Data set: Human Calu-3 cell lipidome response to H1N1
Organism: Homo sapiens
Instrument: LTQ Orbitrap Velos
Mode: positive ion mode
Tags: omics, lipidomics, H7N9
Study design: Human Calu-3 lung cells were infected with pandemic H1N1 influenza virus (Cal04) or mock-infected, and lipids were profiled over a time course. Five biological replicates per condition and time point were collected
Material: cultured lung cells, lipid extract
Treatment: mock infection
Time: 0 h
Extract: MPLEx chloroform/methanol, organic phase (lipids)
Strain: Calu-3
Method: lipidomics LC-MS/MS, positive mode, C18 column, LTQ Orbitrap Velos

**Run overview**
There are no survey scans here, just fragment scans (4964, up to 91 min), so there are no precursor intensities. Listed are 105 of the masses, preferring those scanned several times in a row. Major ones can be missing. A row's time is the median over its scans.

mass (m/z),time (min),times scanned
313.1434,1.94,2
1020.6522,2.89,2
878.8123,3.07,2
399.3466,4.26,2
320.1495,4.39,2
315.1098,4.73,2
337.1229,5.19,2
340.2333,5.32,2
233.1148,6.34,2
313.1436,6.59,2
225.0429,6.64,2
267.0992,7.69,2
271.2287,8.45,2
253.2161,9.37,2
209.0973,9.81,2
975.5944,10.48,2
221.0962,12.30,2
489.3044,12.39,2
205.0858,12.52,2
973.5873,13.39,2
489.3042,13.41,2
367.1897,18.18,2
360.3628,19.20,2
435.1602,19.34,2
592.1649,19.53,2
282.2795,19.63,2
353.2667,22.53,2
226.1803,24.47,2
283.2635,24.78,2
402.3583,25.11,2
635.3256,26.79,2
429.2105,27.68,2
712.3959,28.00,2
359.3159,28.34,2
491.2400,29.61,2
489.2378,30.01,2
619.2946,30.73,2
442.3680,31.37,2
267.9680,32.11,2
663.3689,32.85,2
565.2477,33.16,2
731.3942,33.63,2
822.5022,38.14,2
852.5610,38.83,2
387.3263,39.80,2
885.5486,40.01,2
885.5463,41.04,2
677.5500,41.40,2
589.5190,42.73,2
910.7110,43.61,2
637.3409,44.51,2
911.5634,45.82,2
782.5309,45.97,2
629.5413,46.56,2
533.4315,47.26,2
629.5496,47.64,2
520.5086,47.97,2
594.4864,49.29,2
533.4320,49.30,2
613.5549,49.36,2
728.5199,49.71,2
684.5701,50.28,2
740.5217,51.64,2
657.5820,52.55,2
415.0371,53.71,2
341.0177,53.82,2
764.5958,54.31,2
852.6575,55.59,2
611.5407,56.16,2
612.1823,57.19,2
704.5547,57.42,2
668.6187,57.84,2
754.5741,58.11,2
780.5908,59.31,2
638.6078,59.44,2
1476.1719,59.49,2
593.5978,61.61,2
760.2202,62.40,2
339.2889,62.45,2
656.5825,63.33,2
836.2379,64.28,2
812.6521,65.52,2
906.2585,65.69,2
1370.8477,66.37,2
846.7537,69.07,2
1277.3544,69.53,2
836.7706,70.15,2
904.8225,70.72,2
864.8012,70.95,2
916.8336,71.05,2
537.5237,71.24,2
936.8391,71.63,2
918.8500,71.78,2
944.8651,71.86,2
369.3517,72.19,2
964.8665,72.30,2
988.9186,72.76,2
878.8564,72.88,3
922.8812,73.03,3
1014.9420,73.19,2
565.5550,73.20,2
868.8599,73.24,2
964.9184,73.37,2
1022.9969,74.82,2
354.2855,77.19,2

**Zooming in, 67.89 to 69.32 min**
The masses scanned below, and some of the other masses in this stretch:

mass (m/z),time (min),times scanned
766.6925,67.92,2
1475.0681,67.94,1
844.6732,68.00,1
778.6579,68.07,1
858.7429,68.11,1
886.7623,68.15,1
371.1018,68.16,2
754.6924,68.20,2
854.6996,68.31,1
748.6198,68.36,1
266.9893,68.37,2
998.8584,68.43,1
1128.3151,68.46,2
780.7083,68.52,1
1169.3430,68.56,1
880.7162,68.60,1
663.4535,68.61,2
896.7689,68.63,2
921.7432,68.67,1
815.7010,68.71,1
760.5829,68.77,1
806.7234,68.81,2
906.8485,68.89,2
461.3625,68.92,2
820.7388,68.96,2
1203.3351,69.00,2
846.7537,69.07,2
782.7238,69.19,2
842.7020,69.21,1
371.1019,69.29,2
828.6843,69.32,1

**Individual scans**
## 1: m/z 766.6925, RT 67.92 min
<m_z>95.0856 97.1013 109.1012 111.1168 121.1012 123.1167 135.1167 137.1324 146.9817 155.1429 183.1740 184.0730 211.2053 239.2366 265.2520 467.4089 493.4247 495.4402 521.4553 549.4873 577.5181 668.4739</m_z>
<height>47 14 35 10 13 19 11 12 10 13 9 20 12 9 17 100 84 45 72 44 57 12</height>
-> Level 3: TG 44:1 | C47H88O6 | [M+NH4]+. Sum composition; the individual chains are not resolved.
Fragment ions:
  m/z 95.0856 C7H11+
  m/z 97.1013 C7H13+
  m/z 109.1012 C8H13+
  m/z 111.1168 C8H15+
  m/z 121.1012 C9H13+
  m/z 123.1167 C9H15+
  m/z 135.1167 C10H15+
  m/z 137.1324 C10H17+
  m/z 155.1429 C10H19O+
  m/z 183.1740 C12H23O+
  m/z 211.2053 C14H27O+
  m/z 239.2366 C16H31O+
  m/z 265.2520 C18H33O+
  m/z 467.4089 C29H55O4+
  m/z 493.4247 C31H57O4+
  m/z 495.4402 C31H59O4+
  m/z 521.4553 C33H61O4+
  m/z 549.4873 C35H65O4+
  m/z 577.5181 C37H69O4+

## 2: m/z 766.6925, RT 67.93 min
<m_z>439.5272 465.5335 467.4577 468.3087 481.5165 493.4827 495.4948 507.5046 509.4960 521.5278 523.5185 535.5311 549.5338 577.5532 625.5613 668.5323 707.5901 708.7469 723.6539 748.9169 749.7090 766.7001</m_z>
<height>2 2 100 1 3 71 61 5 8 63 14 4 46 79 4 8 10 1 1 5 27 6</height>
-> Ion formula C47H92NO6+; adduct and structure open. A better scan would help confirm this.

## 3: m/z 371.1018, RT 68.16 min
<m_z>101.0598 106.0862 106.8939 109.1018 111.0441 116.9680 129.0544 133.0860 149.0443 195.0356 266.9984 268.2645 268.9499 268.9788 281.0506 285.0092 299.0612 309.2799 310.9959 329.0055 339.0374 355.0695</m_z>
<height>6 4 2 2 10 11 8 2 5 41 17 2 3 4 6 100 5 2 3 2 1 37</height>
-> Likely siloxane background ion. (p = 0.95)

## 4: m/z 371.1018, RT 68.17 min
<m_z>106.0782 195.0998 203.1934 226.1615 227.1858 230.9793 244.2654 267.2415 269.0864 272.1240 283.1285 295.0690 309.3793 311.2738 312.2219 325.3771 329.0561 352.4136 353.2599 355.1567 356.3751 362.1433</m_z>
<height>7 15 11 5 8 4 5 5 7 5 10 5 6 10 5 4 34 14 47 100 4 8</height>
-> Likely siloxane background ion. A better scan would help confirm this. (p = 0.93)

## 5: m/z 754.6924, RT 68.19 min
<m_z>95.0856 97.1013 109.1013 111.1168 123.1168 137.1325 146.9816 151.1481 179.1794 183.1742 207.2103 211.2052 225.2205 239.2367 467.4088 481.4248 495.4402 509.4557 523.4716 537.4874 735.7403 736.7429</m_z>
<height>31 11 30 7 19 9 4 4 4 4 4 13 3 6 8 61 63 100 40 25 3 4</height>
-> Lipid: TG 43:0 (C46H88O6, [M+NH4]+). Only the total of carbons and double bonds is known.
Fragment ions:
  m/z 95.0856 C7H11+
  m/z 97.1013 C7H13+
  m/z 109.1013 C8H13+
  m/z 111.1168 C8H15+
  m/z 123.1168 C9H15+
  m/z 137.1325 C10H17+
  m/z 151.1481 C11H19+
  m/z 207.2103 C15H27+
  m/z 211.2052 C14H27O+
  m/z 239.2367 C16H31O+
  m/z 467.4088 C29H55O4+
  m/z 481.4248 C30H57O4+
  m/z 495.4402 C31H59O4+
  m/z 509.4557 C32H61O4+
  m/z 523.4716 C33H63O4+
  m/z 537.4874 C34H65O4+

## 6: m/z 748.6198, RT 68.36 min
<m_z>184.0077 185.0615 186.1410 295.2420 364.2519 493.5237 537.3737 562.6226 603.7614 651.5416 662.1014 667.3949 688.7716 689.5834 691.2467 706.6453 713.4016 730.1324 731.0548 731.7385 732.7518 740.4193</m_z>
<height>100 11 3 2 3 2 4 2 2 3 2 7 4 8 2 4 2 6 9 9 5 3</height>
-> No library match. Ranked ion formulas (unconfirmed): C42H87NO7P+, score 0.09.

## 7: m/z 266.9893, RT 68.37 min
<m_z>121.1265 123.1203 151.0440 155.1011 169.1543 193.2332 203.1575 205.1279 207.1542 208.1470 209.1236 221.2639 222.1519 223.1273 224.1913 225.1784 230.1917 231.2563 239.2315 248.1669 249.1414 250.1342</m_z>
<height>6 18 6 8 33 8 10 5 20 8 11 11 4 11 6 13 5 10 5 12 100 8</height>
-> Likely inorganic or metal-containing ion. A better scan would help confirm this. (p = 0.78)

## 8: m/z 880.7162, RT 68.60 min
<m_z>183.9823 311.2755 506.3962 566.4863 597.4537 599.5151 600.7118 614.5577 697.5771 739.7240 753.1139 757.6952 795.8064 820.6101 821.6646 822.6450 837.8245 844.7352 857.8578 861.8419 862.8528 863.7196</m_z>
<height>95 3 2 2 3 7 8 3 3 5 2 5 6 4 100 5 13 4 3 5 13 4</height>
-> Tentatively the lipid PC 44:2 (C52H100NO8P, [M+H-H2O]+).

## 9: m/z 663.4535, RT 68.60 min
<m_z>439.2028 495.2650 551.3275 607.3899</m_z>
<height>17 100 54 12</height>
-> Likely Tris(2,4-di-tert-butylphenyl)phosphate, CC(C)(C)c1ccc(OP(=O)(Oc2ccc(C(C)(C)C)cc2C(C)(C)C)Oc2ccc(C(C)(C)C)cc2C(C)(C)C)c(C(C)(C)C)c1 (C42H63O4P, [M+H]+). (p = 0.80). Class: Organic phosphoric acids and derivatives.
Fragment ions:
  m/z 439.2028 C26H32O4P+
  m/z 495.2650 C30H40O4P+
  m/z 551.3275 C34H48O4P+
  m/z 607.3899 C38H56O4P+ loss of C4H8
Ranked candidates for C42H63O4P [M+H]+:
  Tris(2,4-di-tert-butylphenyl)phosphate, CC(C)(C)c1ccc(OP(=O)(Oc2ccc(C(C)(C)C)cc2C(C)(C)C)Oc2ccc(C(C)(C)C)cc2C(C)(C)C)c(C(C)(C)C)c1 (0.80)
  tris(3,5-ditert-butylphenyl) phosphate, CC(C)(C)c1cc(OP(=O)(Oc2cc(C(C)(C)C)cc(C(C)(C)C)c2)Oc2cc(C(C)(C)C)cc(C(C)(C)C)c2)cc(C(C)(C)C)c1 (0.04)
  none of these (0.16)

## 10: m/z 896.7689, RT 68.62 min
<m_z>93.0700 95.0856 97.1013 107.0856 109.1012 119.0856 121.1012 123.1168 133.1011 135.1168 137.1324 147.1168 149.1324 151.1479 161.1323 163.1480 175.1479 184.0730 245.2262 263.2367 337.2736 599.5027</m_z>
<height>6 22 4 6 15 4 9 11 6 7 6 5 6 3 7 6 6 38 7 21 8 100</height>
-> Level 3: TG 54:6 | C57H98O6 | [M+NH4]+.
Fragment ions:
  m/z 93.0700 C7H9+
  m/z 95.0856 C7H11+
  m/z 107.0856 C8H11+
  m/z 109.1012 C8H13+
  m/z 119.0856 C9H11+
  m/z 121.1012 C9H13+
  m/z 123.1168 C9H15+
  m/z 133.1011 C10H13+
  m/z 135.1168 C10H15+
  m/z 137.1324 C10H17+
  m/z 147.1168 C11H15+
  m/z 149.1324 C11H17+
  m/z 161.1323 C12H17+
  m/z 163.1480 C12H19+
  m/z 175.1479 C13H19+
  m/z 245.2262 C18H29+
  m/z 263.2367 C18H31O+
  m/z 337.2736 C21H37O3+
  m/z 599.5027 C39H67O4+

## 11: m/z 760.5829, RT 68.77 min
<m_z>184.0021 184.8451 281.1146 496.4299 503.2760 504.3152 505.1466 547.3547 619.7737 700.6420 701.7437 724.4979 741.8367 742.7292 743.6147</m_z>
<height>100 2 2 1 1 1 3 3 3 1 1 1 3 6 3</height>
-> Best ion formula, uncertain: C42H83NO8P+. A better scan would help confirm this.

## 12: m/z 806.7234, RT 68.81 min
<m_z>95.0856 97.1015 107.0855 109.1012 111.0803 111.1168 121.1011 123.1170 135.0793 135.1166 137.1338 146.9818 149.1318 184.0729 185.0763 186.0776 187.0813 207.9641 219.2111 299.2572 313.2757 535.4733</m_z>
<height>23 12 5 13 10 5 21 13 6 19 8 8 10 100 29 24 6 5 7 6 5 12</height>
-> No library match. No formula scored well. Low-mass fragments fit 149.1318 C11H17+, 135.1166 C10H15+, 123.1170 C9H15+, 121.1011 C9H13+, 111.1168 C8H15+, 111.0803 C7H11O+, 109.1012 C8H13+, 107.0855 C8H11+, 97.1015 C7H13+, 95.0856 C7H11+.

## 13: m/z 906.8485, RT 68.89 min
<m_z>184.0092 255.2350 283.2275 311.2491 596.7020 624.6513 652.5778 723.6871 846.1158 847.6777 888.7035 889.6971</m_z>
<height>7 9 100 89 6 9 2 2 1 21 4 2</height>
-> Likely formula C57H108O6 ([M+NH4]+, ion C57H112NO6+).

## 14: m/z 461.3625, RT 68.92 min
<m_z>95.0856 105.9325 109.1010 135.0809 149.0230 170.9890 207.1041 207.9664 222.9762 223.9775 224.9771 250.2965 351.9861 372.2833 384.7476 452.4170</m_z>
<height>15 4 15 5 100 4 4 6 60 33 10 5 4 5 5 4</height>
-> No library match. No formula scored well. Low-mass fragments fit 109.1010 C8H13+, 95.0856 C7H11+.

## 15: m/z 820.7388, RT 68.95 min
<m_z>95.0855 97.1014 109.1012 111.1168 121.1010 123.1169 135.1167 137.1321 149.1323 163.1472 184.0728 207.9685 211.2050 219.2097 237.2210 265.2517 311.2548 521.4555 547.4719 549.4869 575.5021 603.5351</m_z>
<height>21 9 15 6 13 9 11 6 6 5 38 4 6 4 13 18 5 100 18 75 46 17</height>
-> triacylglycerol; TG 48:2; C51H94O6; [M+NH4]+. Sum composition; the individual chains are not resolved.
Fragment ions:
  m/z 95.0855 C7H11+
  m/z 97.1014 C7H13+
  m/z 109.1012 C8H13+
  m/z 111.1168 C8H15+
  m/z 121.1010 C9H13+
  m/z 123.1169 C9H15+
  m/z 135.1167 C10H15+
  m/z 137.1321 C10H17+
  m/z 149.1323 C11H17+
  m/z 163.1472 C12H19+
  m/z 211.2050 C14H27O+
  m/z 219.2097 C16H27+
  m/z 237.2210 C16H29O+
  m/z 265.2517 C18H33O+
  m/z 521.4555 C33H61O4+
  m/z 547.4719 C35H63O4+
  m/z 549.4869 C35H65O4+
  m/z 575.5021 C37H67O4+
  m/z 603.5351 C39H71O4+

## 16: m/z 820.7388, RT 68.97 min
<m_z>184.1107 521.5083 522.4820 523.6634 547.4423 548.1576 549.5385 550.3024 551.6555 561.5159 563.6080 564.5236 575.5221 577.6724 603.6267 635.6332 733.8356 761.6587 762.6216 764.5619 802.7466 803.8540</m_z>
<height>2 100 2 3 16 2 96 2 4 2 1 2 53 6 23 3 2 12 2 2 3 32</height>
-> Ion formula C51H98NO6+; adduct and structure open. A better scan would help confirm this. Much of the strong signal is not assigned to this ion.

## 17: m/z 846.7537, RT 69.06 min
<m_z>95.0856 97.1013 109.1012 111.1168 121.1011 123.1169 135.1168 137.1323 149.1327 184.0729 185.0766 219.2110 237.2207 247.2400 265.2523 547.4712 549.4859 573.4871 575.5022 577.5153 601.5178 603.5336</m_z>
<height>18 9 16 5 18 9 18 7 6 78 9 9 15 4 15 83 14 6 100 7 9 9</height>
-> triacylglycerol; TG 50:3; C53H96O6; [M+NH4]+.
Fragment ions:
  m/z 95.0856 C7H11+
  m/z 97.1013 C7H13+
  m/z 109.1012 C8H13+
  m/z 111.1168 C8H15+
  m/z 121.1011 C9H13+
  m/z 123.1169 C9H15+
  m/z 135.1168 C10H15+
  m/z 137.1323 C10H17+
  m/z 149.1327 C11H17+
  m/z 219.2110 C16H27+
  m/z 237.2207 C16H29O+
  m/z 265.2523 C18H33O+
  m/z 547.4712 C35H63O4+
  m/z 549.4859 C35H65O4+
  m/z 573.4871 C37H65O4+
  m/z 575.5022 C37H67O4+
  m/z 601.5178 C39H69O4+
  m/z 603.5336 C39H71O4+

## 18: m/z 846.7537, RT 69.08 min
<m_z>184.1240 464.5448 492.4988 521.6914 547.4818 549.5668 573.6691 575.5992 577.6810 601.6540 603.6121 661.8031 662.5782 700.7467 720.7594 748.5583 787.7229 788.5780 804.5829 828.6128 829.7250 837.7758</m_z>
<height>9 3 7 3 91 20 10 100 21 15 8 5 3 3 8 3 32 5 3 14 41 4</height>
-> Best ion formula, uncertain: C53H100NO6+. (p = 0.56).
Fragment ions:
  m/z 829.7250 C53H97O6+ loss of NH3

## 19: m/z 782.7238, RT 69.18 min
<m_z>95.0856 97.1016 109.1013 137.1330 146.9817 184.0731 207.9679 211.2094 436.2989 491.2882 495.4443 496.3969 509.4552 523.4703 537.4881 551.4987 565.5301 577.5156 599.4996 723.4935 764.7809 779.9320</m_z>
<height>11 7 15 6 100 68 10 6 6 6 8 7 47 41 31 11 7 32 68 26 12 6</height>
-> [M+NH4]+ of TG 45:0, C48H92O6 (rule-based lipid annotation).
Fragment ions:
  m/z 95.0856 C7H11+
  m/z 97.1016 C7H13+
  m/z 109.1013 C8H13+
  m/z 137.1330 C10H17+
  m/z 509.4552 C32H61O4+
  m/z 523.4703 C33H63O4+
  m/z 537.4881 C34H65O4+

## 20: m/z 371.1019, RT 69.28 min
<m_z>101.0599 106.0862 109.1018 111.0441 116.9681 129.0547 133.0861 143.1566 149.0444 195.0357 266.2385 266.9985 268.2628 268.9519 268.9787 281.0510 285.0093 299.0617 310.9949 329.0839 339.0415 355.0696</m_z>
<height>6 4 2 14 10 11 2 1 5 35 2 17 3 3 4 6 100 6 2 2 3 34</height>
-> Likely siloxane background ion. (p = 0.95)

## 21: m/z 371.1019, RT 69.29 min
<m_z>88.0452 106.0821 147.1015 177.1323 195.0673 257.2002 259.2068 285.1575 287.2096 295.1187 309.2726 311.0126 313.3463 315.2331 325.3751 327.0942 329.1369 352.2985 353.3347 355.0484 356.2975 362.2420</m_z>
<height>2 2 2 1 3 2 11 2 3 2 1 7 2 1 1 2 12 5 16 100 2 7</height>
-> Likely siloxane background ion. A better scan would help confirm this. (p = 0.93)

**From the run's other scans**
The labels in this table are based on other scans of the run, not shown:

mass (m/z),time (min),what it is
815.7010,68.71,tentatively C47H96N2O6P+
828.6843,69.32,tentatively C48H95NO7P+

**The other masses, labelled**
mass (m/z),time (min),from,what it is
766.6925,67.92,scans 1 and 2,"TG 44:1, C47H88O6 [M+NH4]+"
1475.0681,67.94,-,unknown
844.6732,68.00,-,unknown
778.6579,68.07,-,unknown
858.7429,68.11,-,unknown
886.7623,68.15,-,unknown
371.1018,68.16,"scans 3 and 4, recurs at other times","probably a siloxane background ion (perhaps background, or a peak's tail)"
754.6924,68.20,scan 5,"TG 43:0, C46H88O6 [M+NH4]+"
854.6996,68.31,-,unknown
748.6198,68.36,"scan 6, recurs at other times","unknown (perhaps background, or a peak's tail)"
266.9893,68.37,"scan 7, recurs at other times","probably an inorganic or metal-containing ion (perhaps background, or a peak's tail)"
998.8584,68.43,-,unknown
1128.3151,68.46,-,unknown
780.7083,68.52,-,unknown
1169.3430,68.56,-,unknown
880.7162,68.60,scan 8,"tentatively PC 44:2, C52H100NO8P [M+H-H2O]+"
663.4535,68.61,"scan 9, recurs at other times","likely Tris(2,4-di-tert-butylphenyl)phosphate, C42H63O4P [M+H]+, usually a lab contaminant (perhaps background, or a peak's tail)"
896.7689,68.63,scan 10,"TG 54:6, C57H98O6 [M+NH4]+"
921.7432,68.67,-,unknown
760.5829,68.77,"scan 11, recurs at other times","tentatively C42H83NO8P+ (perhaps background, or a peak's tail)"
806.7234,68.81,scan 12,unknown
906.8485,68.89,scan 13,probably C57H108O6 [M+NH4]+
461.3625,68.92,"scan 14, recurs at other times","unknown (perhaps background, or a peak's tail)"
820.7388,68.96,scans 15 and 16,"TG 48:2, C51H94O6 [M+NH4]+"
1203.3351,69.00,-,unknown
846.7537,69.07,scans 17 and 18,"TG 50:3, C53H96O6 [M+NH4]+"
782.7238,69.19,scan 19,"TG 45:0, C48H92O6 [M+NH4]+"
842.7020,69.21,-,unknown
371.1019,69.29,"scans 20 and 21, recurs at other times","probably a siloxane background ion (perhaps background, or a peak's tail)"